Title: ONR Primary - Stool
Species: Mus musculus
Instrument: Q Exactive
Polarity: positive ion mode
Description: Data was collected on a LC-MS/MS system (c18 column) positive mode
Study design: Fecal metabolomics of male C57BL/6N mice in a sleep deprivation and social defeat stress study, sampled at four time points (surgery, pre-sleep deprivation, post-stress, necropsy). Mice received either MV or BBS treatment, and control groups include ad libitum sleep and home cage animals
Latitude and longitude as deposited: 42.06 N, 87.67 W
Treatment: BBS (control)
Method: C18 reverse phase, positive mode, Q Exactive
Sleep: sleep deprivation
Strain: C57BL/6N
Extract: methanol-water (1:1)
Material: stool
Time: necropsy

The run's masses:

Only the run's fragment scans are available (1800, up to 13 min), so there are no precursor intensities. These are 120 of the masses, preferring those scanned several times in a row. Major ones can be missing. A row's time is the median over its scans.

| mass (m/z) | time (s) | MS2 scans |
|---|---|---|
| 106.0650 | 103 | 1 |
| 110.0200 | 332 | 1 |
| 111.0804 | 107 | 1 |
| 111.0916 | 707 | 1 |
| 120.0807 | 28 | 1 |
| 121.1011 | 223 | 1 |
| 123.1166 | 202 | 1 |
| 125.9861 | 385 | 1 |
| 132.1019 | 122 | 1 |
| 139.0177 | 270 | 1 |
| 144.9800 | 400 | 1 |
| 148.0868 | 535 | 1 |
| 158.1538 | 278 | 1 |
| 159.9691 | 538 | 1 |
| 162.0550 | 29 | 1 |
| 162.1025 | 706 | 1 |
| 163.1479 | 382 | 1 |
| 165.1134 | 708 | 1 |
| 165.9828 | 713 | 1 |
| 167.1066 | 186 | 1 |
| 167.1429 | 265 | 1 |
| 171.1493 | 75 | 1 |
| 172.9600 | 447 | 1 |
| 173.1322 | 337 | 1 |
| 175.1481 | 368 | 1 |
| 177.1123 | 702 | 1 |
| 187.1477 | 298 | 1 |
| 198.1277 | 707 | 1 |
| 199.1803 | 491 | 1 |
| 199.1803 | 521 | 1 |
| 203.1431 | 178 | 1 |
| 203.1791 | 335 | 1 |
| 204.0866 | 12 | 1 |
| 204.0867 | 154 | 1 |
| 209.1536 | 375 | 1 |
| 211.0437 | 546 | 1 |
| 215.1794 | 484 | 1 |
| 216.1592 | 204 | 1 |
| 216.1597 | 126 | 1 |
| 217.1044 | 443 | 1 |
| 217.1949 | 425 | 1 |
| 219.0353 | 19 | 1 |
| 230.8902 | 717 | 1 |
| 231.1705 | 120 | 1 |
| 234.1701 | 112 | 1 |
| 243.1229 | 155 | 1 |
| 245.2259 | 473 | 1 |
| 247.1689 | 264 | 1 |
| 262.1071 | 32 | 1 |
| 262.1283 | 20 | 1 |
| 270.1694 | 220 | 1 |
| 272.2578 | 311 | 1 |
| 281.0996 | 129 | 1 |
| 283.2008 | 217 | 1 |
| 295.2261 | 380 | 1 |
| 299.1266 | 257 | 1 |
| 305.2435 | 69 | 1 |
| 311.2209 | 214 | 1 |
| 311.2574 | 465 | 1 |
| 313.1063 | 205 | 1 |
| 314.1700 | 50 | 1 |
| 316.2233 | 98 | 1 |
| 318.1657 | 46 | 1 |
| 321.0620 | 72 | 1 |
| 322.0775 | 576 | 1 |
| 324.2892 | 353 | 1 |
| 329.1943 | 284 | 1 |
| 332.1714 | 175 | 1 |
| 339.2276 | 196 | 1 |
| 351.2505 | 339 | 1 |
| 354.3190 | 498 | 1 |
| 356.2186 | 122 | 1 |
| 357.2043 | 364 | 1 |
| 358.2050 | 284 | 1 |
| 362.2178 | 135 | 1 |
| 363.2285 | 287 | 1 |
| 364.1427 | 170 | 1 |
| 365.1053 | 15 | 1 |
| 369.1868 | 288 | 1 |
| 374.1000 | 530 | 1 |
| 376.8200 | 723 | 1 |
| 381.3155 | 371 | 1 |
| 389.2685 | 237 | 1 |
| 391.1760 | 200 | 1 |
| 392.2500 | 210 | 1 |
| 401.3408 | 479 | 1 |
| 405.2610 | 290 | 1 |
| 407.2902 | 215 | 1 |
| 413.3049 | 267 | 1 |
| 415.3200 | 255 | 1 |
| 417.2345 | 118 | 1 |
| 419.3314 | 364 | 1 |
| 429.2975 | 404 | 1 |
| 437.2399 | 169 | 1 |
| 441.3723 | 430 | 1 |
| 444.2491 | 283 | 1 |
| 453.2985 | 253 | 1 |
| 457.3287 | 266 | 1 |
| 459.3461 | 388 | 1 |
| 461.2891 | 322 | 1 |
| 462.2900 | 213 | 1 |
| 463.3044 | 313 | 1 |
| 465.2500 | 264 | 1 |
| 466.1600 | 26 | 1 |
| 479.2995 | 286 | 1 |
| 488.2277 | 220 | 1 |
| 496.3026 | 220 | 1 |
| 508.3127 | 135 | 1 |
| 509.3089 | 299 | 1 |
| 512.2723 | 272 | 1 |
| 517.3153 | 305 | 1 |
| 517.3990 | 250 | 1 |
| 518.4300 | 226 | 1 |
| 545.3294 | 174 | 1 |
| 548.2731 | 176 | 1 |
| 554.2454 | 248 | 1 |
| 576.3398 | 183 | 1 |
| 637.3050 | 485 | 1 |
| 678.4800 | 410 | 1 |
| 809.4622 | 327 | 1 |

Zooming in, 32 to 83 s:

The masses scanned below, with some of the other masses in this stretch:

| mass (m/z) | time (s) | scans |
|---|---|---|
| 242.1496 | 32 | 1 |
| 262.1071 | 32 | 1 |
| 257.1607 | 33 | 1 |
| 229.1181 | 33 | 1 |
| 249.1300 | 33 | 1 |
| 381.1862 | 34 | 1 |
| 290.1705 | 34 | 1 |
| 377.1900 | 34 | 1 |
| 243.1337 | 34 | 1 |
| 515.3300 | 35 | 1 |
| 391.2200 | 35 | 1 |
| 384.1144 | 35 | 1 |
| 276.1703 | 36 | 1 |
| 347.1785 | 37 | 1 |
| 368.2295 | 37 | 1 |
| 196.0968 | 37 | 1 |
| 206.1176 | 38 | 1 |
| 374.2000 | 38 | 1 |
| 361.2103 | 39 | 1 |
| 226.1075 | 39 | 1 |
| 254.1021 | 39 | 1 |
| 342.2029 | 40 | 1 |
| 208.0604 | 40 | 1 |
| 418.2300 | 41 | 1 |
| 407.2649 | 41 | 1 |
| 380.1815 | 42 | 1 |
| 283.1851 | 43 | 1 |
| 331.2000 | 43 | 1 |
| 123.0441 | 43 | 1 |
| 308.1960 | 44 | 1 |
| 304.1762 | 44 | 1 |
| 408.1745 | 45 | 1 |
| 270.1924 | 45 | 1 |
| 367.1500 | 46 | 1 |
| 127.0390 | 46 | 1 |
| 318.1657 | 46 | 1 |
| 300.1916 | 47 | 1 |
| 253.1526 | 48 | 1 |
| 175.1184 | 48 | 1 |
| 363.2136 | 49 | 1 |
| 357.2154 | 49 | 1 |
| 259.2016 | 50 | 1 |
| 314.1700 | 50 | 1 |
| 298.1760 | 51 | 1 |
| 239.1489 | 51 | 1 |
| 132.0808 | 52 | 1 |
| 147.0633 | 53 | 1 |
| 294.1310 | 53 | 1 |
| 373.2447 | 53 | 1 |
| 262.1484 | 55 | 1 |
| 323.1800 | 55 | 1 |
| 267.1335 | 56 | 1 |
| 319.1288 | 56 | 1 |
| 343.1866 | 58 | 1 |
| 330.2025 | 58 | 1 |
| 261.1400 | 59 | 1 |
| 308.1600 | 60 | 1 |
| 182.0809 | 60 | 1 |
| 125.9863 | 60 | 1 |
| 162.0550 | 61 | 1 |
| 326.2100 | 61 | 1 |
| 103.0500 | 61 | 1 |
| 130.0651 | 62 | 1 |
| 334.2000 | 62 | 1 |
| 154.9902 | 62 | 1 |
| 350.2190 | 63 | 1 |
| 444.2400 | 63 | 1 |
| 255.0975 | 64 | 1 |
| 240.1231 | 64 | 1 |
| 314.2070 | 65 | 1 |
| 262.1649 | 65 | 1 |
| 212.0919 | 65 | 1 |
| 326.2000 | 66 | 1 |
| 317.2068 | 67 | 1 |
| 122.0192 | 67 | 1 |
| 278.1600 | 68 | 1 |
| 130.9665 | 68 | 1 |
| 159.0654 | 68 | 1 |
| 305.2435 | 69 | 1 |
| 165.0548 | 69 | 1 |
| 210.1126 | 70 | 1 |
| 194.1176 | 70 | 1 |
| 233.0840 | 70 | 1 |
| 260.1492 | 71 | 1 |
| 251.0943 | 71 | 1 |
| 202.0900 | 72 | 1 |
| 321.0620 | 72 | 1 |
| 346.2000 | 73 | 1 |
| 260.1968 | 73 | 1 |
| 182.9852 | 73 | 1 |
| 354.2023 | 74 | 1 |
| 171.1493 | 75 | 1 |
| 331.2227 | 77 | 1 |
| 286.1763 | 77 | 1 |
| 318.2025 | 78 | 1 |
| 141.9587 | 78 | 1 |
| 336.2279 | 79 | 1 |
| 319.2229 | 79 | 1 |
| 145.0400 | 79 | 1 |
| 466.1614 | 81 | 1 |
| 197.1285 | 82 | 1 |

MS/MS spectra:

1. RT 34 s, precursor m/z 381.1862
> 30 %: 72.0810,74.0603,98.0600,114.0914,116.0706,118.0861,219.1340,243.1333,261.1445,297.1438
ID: Likely formula C15H28N2O9 ([M+H]+, ion C15H29N2O9+). Confidence 0.84.
Assigned peaks:
72.0810 C4H10N+
74.0603 C3H8NO+
98.0600 C5H8NO+
114.0914 C6H12NO+
116.0706 C5H10NO2+
118.0861 C5H12NO2+
219.1340 C9H19N2O4+
243.1333 C11H19N2O4+
261.1445 C11H21N2O5+
297.1438 C14H21N2O5+

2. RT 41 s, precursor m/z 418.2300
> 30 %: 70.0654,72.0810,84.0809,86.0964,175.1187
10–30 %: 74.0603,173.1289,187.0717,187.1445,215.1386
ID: Tentative composition C17H32N5O7+. This spectrum alone may not be enough to confirm it. Confidence 0.56.
Assigned peaks:
70.0654 C4H8N+
72.0810 C4H10N+
74.0603 C3H8NO+
84.0809 C5H10N+
86.0964 C5H12N+
173.1289 C8H17N2O2+
175.1187 C6H15N4O2+
187.0717 C7H11N2O4+
187.1445 C9H19N2O2+
215.1386 C10H19N2O3+

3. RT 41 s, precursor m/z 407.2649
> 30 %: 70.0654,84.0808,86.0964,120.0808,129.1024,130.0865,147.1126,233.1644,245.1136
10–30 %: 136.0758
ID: Likely formula C21H34N4O4 ([M+H]+, ion C21H35N4O4+). Confidence 0.96. Likely class: Polypeptides.
Chance of each structure for C21H34N4O4 [M+H]+:
phenylalanylleucyllysine, CC(C)CC(NC(=O)C(N)Cc1ccccc1)C(=O)NC(CCCCN)C(=O)O (0.19)
FIK, CCC(C)C(NC(=O)C(N)Cc1ccccc1)C(=O)NC(CCCCN)C(=O)O (0.13)
leucylphenylalanyllysine, CC(C)CC(N)C(=O)NC(Cc1ccccc1)C(=O)NC(CCCCN)C(=O)O (0.03)
something else (0.65)
Assigned peaks:
70.0654 C4H8N+
84.0808 C5H10N+
86.0964 C5H12N+
120.0808 C8H10N+
129.1024 C6H13N2O+
130.0865 C6H12NO2+
136.0758 C8H10NO+
147.1126 C6H15N2O2+
233.1644 C14H21N2O+

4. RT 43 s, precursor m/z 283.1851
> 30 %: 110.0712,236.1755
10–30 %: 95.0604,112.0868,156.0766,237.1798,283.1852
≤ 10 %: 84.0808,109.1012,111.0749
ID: Fragments with one fitting formula: 112.0868 C5H10N3+, 109.1012 C8H13+, 95.0604 C5H7N2+, 84.0808 C5H10N+.

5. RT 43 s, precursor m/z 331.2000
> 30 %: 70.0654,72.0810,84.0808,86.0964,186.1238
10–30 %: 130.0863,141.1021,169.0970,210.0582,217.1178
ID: Fragments with one fitting formula: 169.0970 C8H13N2O2+, 141.1021 C7H13N2O+, 130.0863 C6H12NO2+, 86.0964 C5H12N+, 84.0808 C5H10N+, 72.0810 C4H10N+, 70.0654 C4H8N+. Often a marker: 86.0964 (leucine or isoleucine immonium), 84.0808 (lysine or pipecolate immonium), 70.0654 (proline immonium); isomers are possible.

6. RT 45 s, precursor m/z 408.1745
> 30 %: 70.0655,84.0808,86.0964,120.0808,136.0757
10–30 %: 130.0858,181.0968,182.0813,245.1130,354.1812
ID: [M+H]+ of C19H25N3O7; a weak lead is Glu-Pro-Tyr, NC(CCC(=O)O)C(=O)N1CCCC1C(=O)NC(Cc1ccc(O)cc1)C(=O)O or something close to it. Confidence 0.62.
Assigned peaks:
70.0655 C4H8N+
84.0808 C5H10N+
86.0964 C5H12N+
120.0808 C8H10N+
130.0858 C6H12NO2+
136.0757 C8H10NO+
181.0968 C9H13N2O2+
182.0813 C9H12NO3+
245.1130 C10H17N2O5+

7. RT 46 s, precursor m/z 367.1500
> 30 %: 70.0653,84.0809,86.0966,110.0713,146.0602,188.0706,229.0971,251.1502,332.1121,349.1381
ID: [M+H]+ of C17H22N2O7; a weak lead is 1-beta-D-Glucopyranosyl-L-tryptophan, NC(Cc1cn(C2OC(CO)C(O)C(O)C2O)c2ccccc12)C(=O)O or something close to it. Confidence 0.68.
Chance of each structure for C17H22N2O7 [M+H]+:
1-beta-D-Glucopyranosyl-L-tryptophan, NC(Cc1cn(C2OC(CO)C(O)C(O)C2O)c2ccccc12)C(=O)O (0.16)
Tryptophan 2-C-mannoside, NC(Cc1c(C2OC(CO)C(O)C(O)C2O)[nH]c2ccccc12)C(=O)O (0.11)
something else (0.73)
Assigned peaks:
70.0653 C4H8N+
84.0809 C5H10N+
86.0966 C5H12N+
146.0602 C9H8NO+
188.0706 C11H10NO2+
229.0971 C13H13N2O2+
332.1121 C17H18NO6+ (H2O + NH3 lost)
349.1381 C17H21N2O6+ (H2O lost)

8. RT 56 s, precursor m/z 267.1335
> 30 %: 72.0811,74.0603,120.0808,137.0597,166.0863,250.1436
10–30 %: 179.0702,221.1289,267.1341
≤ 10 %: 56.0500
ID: [M+H]+ of C13H18N2O4; probably H-Thr-Phe-OH, CC(O)C(N)C(=O)NC(Cc1ccccc1)C(=O)O or a near isomer. Confidence 0.82. Likely class: Carboxylic acids and derivatives.
Assigned peaks:
56.0500 C3H6N+
72.0811 C4H10N+
74.0603 C3H8NO+
120.0808 C8H10N+
137.0597 C8H9O2+
166.0863 C9H12NO2+
179.0702 C10H11O3+ (C3H8N2O lost)
221.1289 C12H17N2O2+ (CH2O2 lost)
267.1341 precursor

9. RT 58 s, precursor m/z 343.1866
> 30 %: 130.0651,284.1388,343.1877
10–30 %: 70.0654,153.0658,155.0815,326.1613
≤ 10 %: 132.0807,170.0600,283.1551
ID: [M+H]+ of C17H22N6O2; a weak lead is NC(N)=NCCCC1NC(=O)C(Cc2c[nH]c3ccccc23)NC1=O or something close to it. Confidence 0.55.
Assigned peaks:
70.0654 C4H8N+
130.0651 C9H8N+
132.0807 C9H10N+
153.0658 C7H9N2O2+
155.0815 C7H11N2O2+
170.0600 C11H8NO+
283.1551 C16H19N4O+ (CH4N2O lost)
284.1388 C16H18N3O2+ (CH5N3 lost)
326.1613 C17H20N5O2+ (NH3 lost)
343.1877 precursor

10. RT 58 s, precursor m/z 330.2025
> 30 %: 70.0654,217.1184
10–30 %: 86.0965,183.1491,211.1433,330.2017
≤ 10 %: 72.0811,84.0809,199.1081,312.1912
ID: [M+H]+ of C15H27N3O5; a weak lead is Ile-Pro-Thr, CCC(C)C(N)C(=O)N1CCCC1C(=O)NC(C(=O)O)C(C)O or something close to it. Confidence 0.61.
Assigned peaks:
70.0654 C4H8N+
72.0811 C4H10N+
84.0809 C5H10N+
86.0965 C5H12N+
183.1491 C10H19N2O+
199.1081 C9H15N2O3+
211.1433 C11H19N2O2+
217.1184 C9H17N2O4+
312.1912 C15H26N3O4+ (H2O lost)
330.2017 precursor

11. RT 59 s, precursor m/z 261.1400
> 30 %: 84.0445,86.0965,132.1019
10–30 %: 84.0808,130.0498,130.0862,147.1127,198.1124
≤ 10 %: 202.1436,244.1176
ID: Fragments with one fitting formula: 147.1127 C6H15N2O2+, 86.0965 C5H12N+, 84.0445 C4H6NO+. Often a marker: 86.0965 (leucine or isoleucine immonium), 84.0445 (glutamate or glutamine fragment); isomers are possible.

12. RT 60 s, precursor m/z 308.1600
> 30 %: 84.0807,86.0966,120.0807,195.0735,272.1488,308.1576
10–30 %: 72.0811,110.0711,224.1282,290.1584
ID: Fragments with one fitting formula: 120.0807 C8H10N+, 110.0711 C5H8N3+, 86.0966 C5H12N+, 84.0807 C5H10N+, 72.0811 C4H10N+. Often a marker: 120.0807 (phenylalanine immonium), 110.0711 (histidine immonium), 86.0966 (leucine or isoleucine immonium); isomers are possible.

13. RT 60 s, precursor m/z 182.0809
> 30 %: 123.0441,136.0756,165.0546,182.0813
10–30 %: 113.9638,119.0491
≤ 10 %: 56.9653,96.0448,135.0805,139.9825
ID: Likely Tyrosine, NC(Cc1ccc(O)cc1)C(=O)O (C9H11NO3, [M+H]+). Confidence 0.89.
Chance of each structure for C9H11NO3 [M+H]+:
Tyrosine, NC(Cc1ccc(O)cc1)C(=O)O (0.89)
something else (0.11)
Assigned peaks:
96.0448 C5H6NO+ (C4H6O2 lost)
119.0491 C8H7O+ (CH5NO2 lost)
123.0441 C7H7O2+ (C2H5NO lost)
136.0756 C8H10NO+ tyrosine immonium
165.0546 C9H9O3+ (NH3 lost)
182.0813 precursor

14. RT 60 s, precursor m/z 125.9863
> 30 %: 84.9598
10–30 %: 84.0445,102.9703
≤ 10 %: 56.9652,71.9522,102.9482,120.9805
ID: Reads as calcium adduct ion (CaC3H4NO2+). Confidence 0.65.

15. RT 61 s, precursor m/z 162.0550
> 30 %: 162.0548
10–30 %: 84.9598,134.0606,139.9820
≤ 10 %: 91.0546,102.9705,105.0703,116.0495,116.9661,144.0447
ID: Tentative composition C9H8NO2+.

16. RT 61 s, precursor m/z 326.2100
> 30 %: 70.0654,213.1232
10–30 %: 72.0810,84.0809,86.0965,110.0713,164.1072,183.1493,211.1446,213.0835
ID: Candidate ion formulas, none certain: C13H32N3O4S+ 0.77. If right, neutral C13H31N3O4S, [M+H]+. If C13H32N3O4S+: assigned ions: 211.1446 C11H19N2O2+, 183.1493 C10H19N2O+, 164.1072 C10H14NO+, 110.0713 C5H8N3+, 86.0965 C5H12N+, 84.0809 C5H10N+, 72.0810 C4H10N+, 70.0654 C4H8N+.

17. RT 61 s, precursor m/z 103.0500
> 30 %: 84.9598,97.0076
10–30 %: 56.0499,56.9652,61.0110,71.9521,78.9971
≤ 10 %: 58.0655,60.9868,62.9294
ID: Tentative composition C3H7N2O2+. Much of the strong signal is not assigned to this ion.

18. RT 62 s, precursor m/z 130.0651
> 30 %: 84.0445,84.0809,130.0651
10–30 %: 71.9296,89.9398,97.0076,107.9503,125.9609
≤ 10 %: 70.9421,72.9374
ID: The ion is C9H8N+. Possibly formed in the source. Much of the strong signal is not assigned to this ion.

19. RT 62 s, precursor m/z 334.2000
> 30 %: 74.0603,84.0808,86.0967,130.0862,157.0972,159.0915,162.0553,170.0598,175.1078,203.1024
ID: Fragments with one fitting formula: 159.0915 C10H11N2+, 157.0972 C7H13N2O2+, 130.0862 C6H12NO2+, 86.0967 C5H12N+, 84.0808 C5H10N+, 74.0603 C3H8NO+. Often a marker: 159.0915 (tryptophan immonium), 86.0967 (leucine or isoleucine immonium), 84.0808 (lysine or pipecolate immonium); isomers are possible.

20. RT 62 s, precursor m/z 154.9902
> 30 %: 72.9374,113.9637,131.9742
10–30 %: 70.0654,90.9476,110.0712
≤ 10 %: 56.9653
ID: Reads as inorganic or metal-containing ion. Confidence 0.80.

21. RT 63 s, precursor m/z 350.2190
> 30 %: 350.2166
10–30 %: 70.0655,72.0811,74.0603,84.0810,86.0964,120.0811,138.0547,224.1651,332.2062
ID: Fragments with one fitting formula: 138.0547 C7H8NO2+, 120.0811 C8H10N+, 86.0964 C5H12N+, 84.0810 C5H10N+, 74.0603 C3H8NO+, 72.0811 C4H10N+, 70.0655 C4H8N+. Often a marker: 120.0811 (phenylalanine immonium), 86.0964 (leucine or isoleucine immonium), 84.0810 (lysine or pipecolate immonium); isomers are possible.

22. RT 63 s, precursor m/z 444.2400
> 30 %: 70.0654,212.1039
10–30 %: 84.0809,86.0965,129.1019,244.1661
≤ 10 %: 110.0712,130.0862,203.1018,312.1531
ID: Fragments with one fitting formula: 130.0862 C6H12NO2+, 110.0712 C5H8N3+, 86.0965 C5H12N+, 84.0809 C5H10N+, 70.0654 C4H8N+. Often a marker: 86.0965 (leucine or isoleucine immonium), 70.0654 (proline immonium); isomers are possible.

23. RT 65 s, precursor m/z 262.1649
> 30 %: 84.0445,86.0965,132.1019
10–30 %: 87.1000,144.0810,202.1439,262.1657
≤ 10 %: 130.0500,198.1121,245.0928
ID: Tentative composition C12H24NO5+. This scan alone may not settle the call. Confidence 0.86.
Chance of each structure for C12H23NO5 [M+H]+:
CCCC(C)(NC(=O)COCCOC)C(=O)OC (0.07)
CC(=O)OCCCCCN1CC(O)C(O)C1CO (0.03)
something else (0.90)
Assigned peaks:
84.0445 C4H6NO+
86.0965 C5H12N+
130.0500 C5H8NO3+
132.1019 C6H14NO2+
144.0810 C10H10N+
198.1121 C10H16NO3+
202.1439 C10H20NO3+ (C2H4O2 lost)
262.1657 precursor

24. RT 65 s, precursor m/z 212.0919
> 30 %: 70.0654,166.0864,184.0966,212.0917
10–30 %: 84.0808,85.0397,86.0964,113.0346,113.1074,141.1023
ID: Tentative composition C10H14NO4+. Confidence 0.76.
Assigned peaks:
70.0654 C4H8N+
84.0808 C5H10N+
166.0864 C9H12NO2+ (CH2O2 lost)
184.0966 C9H14NO3+ (CO lost)
212.0917 precursor

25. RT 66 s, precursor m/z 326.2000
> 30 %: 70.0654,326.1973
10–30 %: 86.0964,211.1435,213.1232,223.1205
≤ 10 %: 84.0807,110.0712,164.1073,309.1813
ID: Fragments with one fitting formula: 164.1073 C10H14NO+, 110.0712 C5H8N3+, 86.0964 C5H12N+, 84.0807 C5H10N+, 70.0654 C4H8N+. Often a marker: 86.0964 (leucine or isoleucine immonium), 70.0654 (proline immonium); isomers are possible.

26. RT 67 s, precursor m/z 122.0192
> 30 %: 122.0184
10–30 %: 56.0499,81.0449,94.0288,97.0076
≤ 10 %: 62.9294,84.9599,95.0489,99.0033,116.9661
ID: Unknown.

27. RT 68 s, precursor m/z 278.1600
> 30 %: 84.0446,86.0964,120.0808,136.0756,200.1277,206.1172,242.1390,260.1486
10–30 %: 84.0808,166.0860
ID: Tentative composition C12H24NO6+. Another ion of the same compound would help confirm this. Confidence 0.84.
Assigned peaks:
84.0446 C4H6NO+
84.0808 C5H10N+
86.0964 C5H12N+
120.0808 C8H10N+
136.0756 C8H10NO+
166.0860 C9H12NO2+
200.1277 C10H18NO3+ (C2H6O3 lost)
206.1172 C12H16NO2+
242.1390 C12H20NO4+ (2 H2O lost)
260.1486 C12H22NO5+ (H2O lost)

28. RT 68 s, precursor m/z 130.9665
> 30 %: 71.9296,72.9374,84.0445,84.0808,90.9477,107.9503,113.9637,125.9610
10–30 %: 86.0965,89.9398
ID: Reads as inorganic or metal-containing ion. Confidence 0.80.

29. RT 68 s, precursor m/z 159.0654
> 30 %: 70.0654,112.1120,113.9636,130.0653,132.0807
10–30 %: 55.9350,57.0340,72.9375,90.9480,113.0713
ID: Fragments with one fitting formula: 113.0713 C5H9N2O+, 57.0340 C3H5O+.

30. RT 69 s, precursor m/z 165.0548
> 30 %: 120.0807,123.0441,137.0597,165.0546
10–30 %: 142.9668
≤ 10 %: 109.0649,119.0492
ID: Losses from the precursor: CO to 137.0597, C2H2O to 123.0441. Fragments with one fitting formula: 123.0441 C7H7O2+, 109.0649 C7H9O+.

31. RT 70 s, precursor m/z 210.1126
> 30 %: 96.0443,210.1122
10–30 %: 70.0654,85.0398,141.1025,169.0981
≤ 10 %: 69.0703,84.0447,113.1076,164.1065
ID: The ion is C11H16NO3+. This scan alone may not settle the call. Confidence 0.96.
Assigned peaks:
69.0703 C5H9+
70.0654 C4H8N+
84.0447 C4H6NO+
96.0443 C5H6NO+
164.1065 C10H14NO+ (CH2O2 lost)
210.1122 precursor

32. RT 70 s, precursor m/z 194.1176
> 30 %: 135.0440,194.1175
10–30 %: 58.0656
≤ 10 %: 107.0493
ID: Likely formula C11H16NO2 ([M]+, ion C11H16NO2+). Confidence 0.88.
Chance of each structure for C11H16NO2 [M]+:
(4-carboxyphenyl)methyl-trimethylazanium, C[N+](C)(C)Cc1ccc(C(=O)O)cc1 (0.50)
(3-carboxyphenyl)methyl-trimethylazanium, C[N+](C)(C)Cc1cccc(C(=O)O)c1 (0.06)
something else (0.44)
Assigned peaks:
58.0656 C3H8N+
107.0493 C7H7O+ (C4H9NO lost)
135.0440 C8H7O2+ (C3H9N lost)
194.1175 precursor

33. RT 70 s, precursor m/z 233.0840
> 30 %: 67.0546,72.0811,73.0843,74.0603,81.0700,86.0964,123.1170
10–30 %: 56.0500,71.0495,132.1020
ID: Fragments with one fitting formula: 123.1170 C9H15+, 81.0700 C6H9+, 71.0495 C4H7O+, 67.0546 C5H7+.

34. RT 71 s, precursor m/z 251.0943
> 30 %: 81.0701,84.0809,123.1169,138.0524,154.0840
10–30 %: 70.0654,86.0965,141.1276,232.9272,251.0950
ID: Fragments with one fitting formula: 141.1276 C9H17O+, 123.1169 C9H15+, 86.0965 C5H12N+, 84.0809 C5H10N+, 81.0701 C6H9+, 70.0654 C4H8N+. Often a marker: 86.0965 (leucine or isoleucine immonium), 84.0809 (lysine or pipecolate immonium), 70.0654 (proline immonium); isomers are possible.

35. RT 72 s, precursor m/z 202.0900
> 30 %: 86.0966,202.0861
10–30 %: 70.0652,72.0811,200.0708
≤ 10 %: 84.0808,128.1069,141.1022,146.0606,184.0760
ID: Fragments with one fitting formula: 141.1022 C7H13N2O+, 128.1069 C7H14NO+, 86.0966 C5H12N+, 84.0808 C5H10N+, 72.0811 C4H10N+, 70.0652 C4H8N+. Often a marker: 84.0808 (lysine or pipecolate immonium), 70.0652 (proline immonium); isomers are possible.

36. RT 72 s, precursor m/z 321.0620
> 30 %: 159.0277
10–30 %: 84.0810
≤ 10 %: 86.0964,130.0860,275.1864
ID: [M+Na]+ of C11H14N4O4S; best candidate, uncertain: 5'-Methylthioinosine, CSCC1OC(n2cnc3c(=O)[nH]cnc32)C(O)C1O. Confidence 0.54.
Chance of each structure for C11H14N4O4S [M+Na]+:
5'-Methylthioinosine, CSCC1OC(n2cnc3c(=O)[nH]cnc32)C(O)C1O (0.54)
CC1(n2cnc3c(=O)[nH]cnc32)OC(CO)C(O)C1S (0.05)
CSC1OC(Cn2cnc3c(=O)[nH]cnc32)C(O)C1O (0.04)
something else (0.37)
Assigned peaks:
84.0810 C5H10N+
86.0964 C5H12N+
130.0860 C6H12NO2+
159.0277 C5H4N4NaO+

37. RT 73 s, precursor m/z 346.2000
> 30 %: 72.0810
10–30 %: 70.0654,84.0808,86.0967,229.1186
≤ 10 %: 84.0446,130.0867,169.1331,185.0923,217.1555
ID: Fragments with one fitting formula: 130.0867 C6H12NO2+, 86.0967 C5H12N+, 84.0808 C5H10N+, 84.0446 C4H6NO+, 72.0810 C4H10N+, 70.0654 C4H8N+. Often a marker: 70.0654 (proline immonium); isomers are possible.

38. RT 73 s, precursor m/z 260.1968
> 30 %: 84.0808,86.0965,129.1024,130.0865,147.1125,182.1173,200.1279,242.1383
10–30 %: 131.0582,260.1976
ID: [M+H]+ of C12H25N3O3; a weak lead is isoleucyl-lysine, CCC(C)C(N)C(=O)NC(CCCCN)C(=O)O or something close to it. Confidence 0.58. Likely class: Carboxylic acids and derivatives.
Chance of each structure for C12H25N3O3 [M+H]+:
isoleucyl-lysine, CCC(C)C(N)C(=O)NC(CCCCN)C(=O)O (0.23)
leucyllysine, CC(C)CC(N)C(=O)NC(CCCCN)C(=O)O (0.05)
something else (0.72)
Assigned peaks:
84.0808 C5H10N+
86.0965 C5H12N+
129.1024 C6H13N2O+
130.0865 C6H12NO2+
147.1125 C6H15N2O2+
182.1173 C10H16NO2+
200.1279 C10H18NO3+ (C2H8N2 lost)
260.1976 precursor

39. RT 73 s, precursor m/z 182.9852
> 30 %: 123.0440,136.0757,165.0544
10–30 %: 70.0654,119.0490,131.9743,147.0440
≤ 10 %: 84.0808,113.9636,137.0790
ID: Unassigned.

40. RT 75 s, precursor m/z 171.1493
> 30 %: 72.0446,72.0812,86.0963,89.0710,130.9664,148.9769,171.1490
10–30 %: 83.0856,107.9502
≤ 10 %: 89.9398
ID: [M+H]+ of C9H18N2O; best candidate, uncertain: 3-Cyclohexyl-1,1-dimethylurea, CN(C)C(=O)NC1CCCCC1. Confidence 0.58.
Chance of each structure for C9H18N2O [M+H]+:
3-Cyclohexyl-1,1-dimethylurea, CN(C)C(=O)NC1CCCCC1 (0.58)
something else (0.42)
Assigned peaks:
72.0446 C3H6NO+ (C6H13N lost)
72.0812 C4H10N+ (C5H9NO lost)
83.0856 C6H11+ (C3H8N2O lost)
86.0963 C5H12N+ (C4H7NO lost)
89.0710 C3H9N2O+ (C6H10 lost)
171.1490 precursor

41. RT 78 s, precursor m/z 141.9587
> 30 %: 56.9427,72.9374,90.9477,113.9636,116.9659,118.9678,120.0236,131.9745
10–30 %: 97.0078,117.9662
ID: Reads as inorganic or metal-containing ion. Confidence 0.80.

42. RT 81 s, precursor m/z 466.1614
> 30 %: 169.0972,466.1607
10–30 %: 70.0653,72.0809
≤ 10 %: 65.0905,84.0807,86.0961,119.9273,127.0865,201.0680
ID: Candidate ion formulas, none certain: C19H29N3NaO7S+ 0.11. Fragments with one fitting formula: 169.0972 C8H13N2O2+, 127.0865 C6H11N2O+, 86.0961 C5H12N+, 84.0807 C5H10N+, 72.0809 C4H10N+, 70.0653 C4H8N+. Often a marker: 84.0807 (lysine or pipecolate immonium), 70.0653 (proline immonium); isomers are possible.

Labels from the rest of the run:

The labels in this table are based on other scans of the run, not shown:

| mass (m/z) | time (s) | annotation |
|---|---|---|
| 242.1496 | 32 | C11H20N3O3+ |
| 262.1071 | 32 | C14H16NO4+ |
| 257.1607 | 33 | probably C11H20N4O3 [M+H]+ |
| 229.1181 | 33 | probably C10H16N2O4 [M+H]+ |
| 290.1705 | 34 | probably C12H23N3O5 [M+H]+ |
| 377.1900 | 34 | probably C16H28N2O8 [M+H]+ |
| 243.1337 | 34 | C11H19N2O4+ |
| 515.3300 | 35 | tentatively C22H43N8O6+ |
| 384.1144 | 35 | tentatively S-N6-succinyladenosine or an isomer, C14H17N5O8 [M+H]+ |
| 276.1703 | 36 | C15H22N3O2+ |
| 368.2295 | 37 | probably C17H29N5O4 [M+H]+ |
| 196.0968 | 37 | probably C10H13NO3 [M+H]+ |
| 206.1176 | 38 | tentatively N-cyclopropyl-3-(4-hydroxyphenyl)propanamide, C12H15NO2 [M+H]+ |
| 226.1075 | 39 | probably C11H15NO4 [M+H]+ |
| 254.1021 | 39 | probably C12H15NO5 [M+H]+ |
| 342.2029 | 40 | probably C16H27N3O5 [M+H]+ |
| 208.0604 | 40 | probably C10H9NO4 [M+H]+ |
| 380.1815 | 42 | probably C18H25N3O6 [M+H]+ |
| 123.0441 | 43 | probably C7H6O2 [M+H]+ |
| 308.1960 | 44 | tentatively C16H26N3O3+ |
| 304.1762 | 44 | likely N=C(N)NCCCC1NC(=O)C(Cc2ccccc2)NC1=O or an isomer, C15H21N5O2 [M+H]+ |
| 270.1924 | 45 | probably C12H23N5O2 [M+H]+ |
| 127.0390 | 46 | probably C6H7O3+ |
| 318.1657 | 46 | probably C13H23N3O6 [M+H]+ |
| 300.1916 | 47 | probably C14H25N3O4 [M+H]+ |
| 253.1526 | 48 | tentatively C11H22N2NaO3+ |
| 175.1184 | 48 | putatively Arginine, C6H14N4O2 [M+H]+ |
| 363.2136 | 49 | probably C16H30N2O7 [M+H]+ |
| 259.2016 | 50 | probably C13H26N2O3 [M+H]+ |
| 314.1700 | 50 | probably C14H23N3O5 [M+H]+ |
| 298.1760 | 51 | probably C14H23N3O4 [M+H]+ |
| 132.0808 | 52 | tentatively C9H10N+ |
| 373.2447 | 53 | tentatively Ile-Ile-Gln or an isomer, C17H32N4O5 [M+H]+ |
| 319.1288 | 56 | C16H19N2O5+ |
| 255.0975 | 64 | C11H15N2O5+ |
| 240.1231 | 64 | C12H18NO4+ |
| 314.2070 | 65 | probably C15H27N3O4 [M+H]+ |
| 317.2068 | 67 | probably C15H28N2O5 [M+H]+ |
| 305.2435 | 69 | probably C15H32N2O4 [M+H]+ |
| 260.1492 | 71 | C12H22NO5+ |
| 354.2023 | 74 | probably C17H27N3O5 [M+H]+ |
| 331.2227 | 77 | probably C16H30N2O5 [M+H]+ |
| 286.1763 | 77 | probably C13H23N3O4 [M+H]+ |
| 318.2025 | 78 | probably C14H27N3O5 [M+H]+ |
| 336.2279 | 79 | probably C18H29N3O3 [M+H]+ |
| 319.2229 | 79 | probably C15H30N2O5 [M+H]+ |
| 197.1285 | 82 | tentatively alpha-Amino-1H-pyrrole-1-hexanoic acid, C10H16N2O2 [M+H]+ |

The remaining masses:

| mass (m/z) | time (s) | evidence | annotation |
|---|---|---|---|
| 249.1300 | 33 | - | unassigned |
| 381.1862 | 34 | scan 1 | probably C15H28N2O9 [M+H]+ |
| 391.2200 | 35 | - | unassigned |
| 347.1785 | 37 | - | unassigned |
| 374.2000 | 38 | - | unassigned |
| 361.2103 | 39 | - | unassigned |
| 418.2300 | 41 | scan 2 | tentatively C17H32N5O7+ |
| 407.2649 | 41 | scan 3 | probably C21H34N4O4 [M+H]+ |
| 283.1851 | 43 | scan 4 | unassigned |
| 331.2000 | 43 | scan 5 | unassigned |
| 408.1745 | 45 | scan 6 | tentatively Glu-Pro-Tyr or an isomer, C19H25N3O7 [M+H]+ |
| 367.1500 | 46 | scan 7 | tentatively 1-beta-D-Glucopyranosyl-L-tryptophan or an isomer, C17H22N2O7 [M+H]+ |
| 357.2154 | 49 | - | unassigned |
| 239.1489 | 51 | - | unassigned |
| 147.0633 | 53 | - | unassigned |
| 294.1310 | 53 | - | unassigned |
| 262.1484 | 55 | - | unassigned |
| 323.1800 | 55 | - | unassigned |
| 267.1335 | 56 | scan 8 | likely H-Thr-Phe-OH or an isomer, C13H18N2O4 [M+H]+ |
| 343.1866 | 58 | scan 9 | tentatively NC(N)=NCCCC1NC(=O)C(Cc2c[nH]c3ccccc23)NC1=O or an isomer, C17H22N6O2 [M+H]+ |
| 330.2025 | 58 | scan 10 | tentatively Ile-Pro-Thr or an isomer, C15H27N3O5 [M+H]+ |
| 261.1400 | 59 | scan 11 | unassigned |
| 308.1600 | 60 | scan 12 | unassigned |
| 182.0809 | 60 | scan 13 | likely Tyrosine, C9H11NO3 [M+H]+ |
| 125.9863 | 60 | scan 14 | probably a calcium adduct ion |
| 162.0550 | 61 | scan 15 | tentatively C9H8NO2+ |
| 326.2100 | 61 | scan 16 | unassigned |
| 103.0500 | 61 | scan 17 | tentatively C3H7N2O2+ (the spectrum may be mixed) |
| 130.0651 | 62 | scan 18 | probably C9H8N+ (the spectrum may be mixed) |
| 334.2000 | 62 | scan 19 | unassigned |
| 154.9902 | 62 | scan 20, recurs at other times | probably an inorganic or metal-containing ion (perhaps background, or a peak's tail) |
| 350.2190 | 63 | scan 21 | unassigned |
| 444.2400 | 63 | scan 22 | unassigned |
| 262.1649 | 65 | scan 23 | tentatively C12H24NO5+ |
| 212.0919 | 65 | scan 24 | tentatively C10H14NO4+ |
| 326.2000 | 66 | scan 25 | unassigned |
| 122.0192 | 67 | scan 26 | unassigned |
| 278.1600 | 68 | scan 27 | tentatively C12H24NO6+ |
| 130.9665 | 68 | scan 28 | probably an inorganic or metal-containing ion |
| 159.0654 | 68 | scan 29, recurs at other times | unassigned (perhaps background, or a peak's tail) |
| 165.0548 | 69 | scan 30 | unassigned |
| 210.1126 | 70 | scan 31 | probably C11H16NO3+ |
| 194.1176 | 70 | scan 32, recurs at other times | probably C11H16NO2 [M]+ (perhaps background, or a peak's tail) |
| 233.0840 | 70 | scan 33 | unassigned |
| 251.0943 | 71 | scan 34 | unassigned |
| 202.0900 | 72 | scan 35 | unassigned |
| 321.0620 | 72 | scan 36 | tentatively 5'-Methylthioinosine, C11H14N4O4S [M+Na]+ |
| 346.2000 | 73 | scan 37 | unassigned |
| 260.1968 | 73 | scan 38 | tentatively isoleucyl-lysine or an isomer, C12H25N3O3 [M+H]+ |
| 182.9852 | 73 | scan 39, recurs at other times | unassigned (perhaps background, or a peak's tail) |
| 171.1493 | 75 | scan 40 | tentatively 3-Cyclohexyl-1,1-dimethylurea, C9H18N2O [M+H]+ |
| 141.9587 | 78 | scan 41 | probably an inorganic or metal-containing ion |
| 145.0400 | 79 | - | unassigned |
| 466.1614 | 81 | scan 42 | unassigned |